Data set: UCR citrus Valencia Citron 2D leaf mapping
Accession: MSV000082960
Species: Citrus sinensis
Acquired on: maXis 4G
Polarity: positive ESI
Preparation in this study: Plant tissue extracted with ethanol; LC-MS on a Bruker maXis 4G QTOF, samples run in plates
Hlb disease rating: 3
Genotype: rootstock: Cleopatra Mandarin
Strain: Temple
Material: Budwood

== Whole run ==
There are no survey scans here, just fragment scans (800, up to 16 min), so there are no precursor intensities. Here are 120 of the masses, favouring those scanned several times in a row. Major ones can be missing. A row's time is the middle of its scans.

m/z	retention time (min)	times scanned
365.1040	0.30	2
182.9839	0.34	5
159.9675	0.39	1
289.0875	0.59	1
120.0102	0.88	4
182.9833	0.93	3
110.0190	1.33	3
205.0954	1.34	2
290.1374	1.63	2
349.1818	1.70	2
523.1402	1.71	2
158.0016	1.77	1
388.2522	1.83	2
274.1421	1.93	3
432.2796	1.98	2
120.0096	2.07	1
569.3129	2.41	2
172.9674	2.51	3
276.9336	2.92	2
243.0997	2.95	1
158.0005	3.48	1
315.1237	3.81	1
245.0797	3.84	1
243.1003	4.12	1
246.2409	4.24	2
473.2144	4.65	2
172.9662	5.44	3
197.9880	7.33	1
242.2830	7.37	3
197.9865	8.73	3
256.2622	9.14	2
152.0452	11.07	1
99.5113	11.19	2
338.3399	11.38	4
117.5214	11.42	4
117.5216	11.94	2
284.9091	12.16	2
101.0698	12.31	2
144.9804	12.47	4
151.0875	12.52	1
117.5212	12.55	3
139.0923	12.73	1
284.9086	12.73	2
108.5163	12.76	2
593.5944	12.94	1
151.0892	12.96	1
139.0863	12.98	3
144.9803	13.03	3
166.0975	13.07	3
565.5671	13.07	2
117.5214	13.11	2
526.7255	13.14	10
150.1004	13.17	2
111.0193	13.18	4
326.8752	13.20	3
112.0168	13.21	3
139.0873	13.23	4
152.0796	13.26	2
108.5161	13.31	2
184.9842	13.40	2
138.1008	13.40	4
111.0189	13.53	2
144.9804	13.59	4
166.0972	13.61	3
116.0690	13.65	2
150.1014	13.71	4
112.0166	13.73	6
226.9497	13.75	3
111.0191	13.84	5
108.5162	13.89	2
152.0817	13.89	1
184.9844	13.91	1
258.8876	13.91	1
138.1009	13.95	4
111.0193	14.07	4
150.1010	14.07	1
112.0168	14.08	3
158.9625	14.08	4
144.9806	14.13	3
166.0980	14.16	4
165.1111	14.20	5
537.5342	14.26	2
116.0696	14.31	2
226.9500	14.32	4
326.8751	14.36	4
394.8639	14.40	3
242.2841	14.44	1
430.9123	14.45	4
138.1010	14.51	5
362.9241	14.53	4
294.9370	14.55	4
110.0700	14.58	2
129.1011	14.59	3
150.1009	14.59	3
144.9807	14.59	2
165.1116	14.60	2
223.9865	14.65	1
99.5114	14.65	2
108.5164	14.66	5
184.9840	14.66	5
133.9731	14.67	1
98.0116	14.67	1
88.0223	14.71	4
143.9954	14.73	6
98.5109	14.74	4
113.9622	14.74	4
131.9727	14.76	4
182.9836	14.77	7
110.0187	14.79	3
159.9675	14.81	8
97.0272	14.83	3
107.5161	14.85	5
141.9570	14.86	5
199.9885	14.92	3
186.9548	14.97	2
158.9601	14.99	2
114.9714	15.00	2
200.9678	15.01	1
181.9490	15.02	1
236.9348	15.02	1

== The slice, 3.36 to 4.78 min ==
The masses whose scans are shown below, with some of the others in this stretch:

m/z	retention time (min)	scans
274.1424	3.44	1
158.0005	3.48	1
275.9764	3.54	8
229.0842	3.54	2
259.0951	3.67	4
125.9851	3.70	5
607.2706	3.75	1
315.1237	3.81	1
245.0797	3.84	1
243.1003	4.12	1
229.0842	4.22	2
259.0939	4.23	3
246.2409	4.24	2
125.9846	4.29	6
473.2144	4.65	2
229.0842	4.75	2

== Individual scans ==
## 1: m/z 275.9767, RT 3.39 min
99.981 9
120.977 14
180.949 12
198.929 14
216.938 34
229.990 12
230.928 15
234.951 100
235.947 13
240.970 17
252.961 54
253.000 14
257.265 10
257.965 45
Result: Reads as inorganic or metal-containing ion. This scan alone may not settle the call. Confidence 0.63.

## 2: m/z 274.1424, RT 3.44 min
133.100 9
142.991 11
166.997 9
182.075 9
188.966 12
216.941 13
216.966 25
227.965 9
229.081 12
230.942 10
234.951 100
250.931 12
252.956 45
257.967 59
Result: Ion formula probably C16H20NO3+. This scan alone may not settle the call. Some main peaks are unassigned, so the spectrum may be mixed.

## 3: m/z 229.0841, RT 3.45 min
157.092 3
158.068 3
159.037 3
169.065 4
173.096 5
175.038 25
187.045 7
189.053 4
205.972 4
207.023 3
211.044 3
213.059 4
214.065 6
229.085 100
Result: Ion formula C14H13O3+; adduct and structure open. This scan alone may not settle the call.

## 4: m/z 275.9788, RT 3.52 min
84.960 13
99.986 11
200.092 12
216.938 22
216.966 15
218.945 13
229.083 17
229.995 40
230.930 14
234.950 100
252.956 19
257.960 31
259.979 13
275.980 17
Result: Reads as inorganic or metal-containing ion. This scan alone may not settle the call. Confidence 0.76.

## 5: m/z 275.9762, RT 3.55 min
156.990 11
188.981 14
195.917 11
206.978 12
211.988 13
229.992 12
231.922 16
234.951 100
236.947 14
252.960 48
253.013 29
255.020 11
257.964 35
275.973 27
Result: Reads as inorganic or metal-containing ion. This scan alone may not settle the call. Confidence 0.63.

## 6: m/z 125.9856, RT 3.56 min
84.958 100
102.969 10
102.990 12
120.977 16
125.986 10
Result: Probably not a sample metabolite as such: calcium adduct ion, CaC3H4NO2+. Confidence 0.89.

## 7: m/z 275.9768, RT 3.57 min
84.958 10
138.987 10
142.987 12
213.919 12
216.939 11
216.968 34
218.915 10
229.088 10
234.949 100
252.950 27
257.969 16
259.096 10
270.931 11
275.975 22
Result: Reads as inorganic or metal-containing ion. This scan alone may not settle the call. Confidence 0.68.

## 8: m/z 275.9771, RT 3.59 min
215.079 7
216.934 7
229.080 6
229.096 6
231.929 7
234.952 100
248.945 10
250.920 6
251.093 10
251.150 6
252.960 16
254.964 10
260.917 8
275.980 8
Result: Reads as inorganic or metal-containing ion. This scan alone may not settle the call. Confidence 0.72.

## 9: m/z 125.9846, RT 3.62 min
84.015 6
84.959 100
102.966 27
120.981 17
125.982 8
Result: Probably not a sample metabolite as such: calcium adduct ion, CaC3H4NO2+. Confidence 0.89.

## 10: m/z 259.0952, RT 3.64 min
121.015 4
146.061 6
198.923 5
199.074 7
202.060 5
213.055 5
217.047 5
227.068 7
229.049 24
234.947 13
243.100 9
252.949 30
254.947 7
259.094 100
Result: Ion formula C15H15O4+; adduct and structure open. This scan alone may not settle the call.

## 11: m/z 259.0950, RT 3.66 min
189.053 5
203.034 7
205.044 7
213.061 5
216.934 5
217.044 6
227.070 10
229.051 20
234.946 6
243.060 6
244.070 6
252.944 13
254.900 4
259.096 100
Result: Ion formula probably C15H15O4+.

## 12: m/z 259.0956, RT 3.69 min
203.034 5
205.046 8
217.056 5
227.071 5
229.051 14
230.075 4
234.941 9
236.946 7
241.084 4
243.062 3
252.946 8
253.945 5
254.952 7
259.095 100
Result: Ion formula probably C15H15O4+.

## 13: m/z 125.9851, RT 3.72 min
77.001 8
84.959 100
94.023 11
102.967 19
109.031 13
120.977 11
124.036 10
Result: Probably not a sample metabolite as such: calcium adduct ion, CaC3H4NO2+. Confidence 0.65.

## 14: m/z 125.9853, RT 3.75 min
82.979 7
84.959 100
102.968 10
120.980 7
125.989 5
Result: Probably not a sample metabolite as such: calcium adduct ion, CaC3H4NO2+. Confidence 0.89.

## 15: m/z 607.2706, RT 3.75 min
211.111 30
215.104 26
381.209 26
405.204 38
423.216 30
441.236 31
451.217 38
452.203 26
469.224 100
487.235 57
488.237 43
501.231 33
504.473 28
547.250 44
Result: Ion formula probably C31H43O12+. This scan alone may not settle the call. Confidence 0.78.
Annotated peaks:
- 547.250 C29H39O10+ (loss of C2H4O2)
- 501.231 C24H37O11+
- 487.235 C27H35O8+
- 451.217 C20H35O11+
- 441.236 C19H37O11+
- 423.216 C26H31O5+
- 381.209 C17H33O9+
- 211.111 C15H15O+

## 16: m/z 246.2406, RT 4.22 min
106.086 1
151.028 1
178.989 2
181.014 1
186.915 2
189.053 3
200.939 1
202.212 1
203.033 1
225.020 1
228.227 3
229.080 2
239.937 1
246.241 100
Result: Ion formula C14H32NO2+; adduct and structure open. This scan alone may not settle the call.

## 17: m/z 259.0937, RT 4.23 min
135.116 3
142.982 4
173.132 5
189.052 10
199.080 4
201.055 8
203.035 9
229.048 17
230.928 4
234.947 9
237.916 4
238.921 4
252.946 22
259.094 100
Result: No confident match or formula.

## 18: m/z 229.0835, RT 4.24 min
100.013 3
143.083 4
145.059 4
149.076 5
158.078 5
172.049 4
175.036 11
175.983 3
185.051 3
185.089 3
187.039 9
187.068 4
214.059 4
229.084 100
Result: Ion formula C14H13O3+; adduct and structure open. This scan alone may not settle the call.

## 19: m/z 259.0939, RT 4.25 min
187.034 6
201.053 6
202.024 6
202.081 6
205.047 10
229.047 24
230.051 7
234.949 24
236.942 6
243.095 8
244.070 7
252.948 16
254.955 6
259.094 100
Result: Ion formula probably C13H16NaO4+.

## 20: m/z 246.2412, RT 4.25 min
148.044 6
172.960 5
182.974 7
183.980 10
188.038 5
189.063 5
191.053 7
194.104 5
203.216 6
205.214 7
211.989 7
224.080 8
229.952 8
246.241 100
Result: Ion formula probably C14H32NO2+. This scan alone may not settle the call.

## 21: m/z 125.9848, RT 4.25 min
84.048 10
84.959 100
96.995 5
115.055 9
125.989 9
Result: Reads as inorganic or metal-containing ion. This scan alone may not settle the call. Confidence 0.74.

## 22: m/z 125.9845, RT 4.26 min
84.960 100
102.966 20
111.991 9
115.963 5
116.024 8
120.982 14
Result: Probably not a sample metabolite as such: calcium adduct ion, CaC3H4NO2+. Confidence 0.89.

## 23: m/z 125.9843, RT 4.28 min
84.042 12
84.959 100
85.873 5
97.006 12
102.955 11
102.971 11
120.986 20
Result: Probably not a sample metabolite as such: calcium adduct ion, CaC3H4NO2+. Confidence 0.89.

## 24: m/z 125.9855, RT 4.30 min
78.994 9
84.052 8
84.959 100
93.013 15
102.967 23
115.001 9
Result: Probably not a sample metabolite as such: calcium adduct ion, CaC3H4NO2+. This scan alone may not settle the call. Confidence 0.88.

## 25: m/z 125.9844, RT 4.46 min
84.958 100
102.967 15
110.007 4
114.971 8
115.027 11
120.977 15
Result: Probably not a sample metabolite as such: calcium adduct ion, CaC3H4NO2+. Confidence 0.89.

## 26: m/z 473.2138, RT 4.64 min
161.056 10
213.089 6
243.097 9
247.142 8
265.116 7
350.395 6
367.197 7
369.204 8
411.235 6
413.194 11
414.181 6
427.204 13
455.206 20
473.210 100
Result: Tentative formulas, best first: C21H33N2O10+, score 0.41. Mass differences fit H2O to 455.206, C2H4O2 to 413.194.

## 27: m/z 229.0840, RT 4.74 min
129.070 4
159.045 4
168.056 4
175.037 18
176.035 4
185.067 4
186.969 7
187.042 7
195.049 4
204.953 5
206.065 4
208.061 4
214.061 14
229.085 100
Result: Ion formula C14H13O3+; adduct and structure open. This scan alone may not settle the call.

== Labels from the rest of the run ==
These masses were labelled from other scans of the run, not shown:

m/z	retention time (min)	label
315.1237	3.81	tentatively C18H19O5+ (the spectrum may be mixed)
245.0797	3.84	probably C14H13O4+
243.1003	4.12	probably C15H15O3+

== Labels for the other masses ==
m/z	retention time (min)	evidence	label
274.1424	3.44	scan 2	tentatively C16H20NO3+ (the spectrum may be mixed)
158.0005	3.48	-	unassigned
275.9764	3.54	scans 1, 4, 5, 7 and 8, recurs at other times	probably an inorganic or metal-containing ion (perhaps background, or a peak's tail)
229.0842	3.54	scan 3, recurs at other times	probably C14H13O3+ (perhaps background, or a peak's tail)
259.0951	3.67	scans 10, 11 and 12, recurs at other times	probably C15H15O4+ (perhaps background, or a peak's tail)
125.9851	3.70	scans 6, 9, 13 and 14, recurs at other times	probably a calcium adduct ion (perhaps background, or a peak's tail)
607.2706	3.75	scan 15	tentatively C31H43O12+
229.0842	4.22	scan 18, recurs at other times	probably C14H13O3+ (perhaps background, or a peak's tail)
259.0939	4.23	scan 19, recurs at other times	tentatively C13H16NaO4+ (perhaps background, or a peak's tail)
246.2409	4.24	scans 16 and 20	probably C14H32NO2+
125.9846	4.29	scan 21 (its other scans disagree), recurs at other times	probably an inorganic or metal-containing ion (perhaps background, or a peak's tail)
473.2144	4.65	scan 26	unassigned
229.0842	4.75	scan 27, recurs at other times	probably C14H13O3+ (perhaps background, or a peak's tail)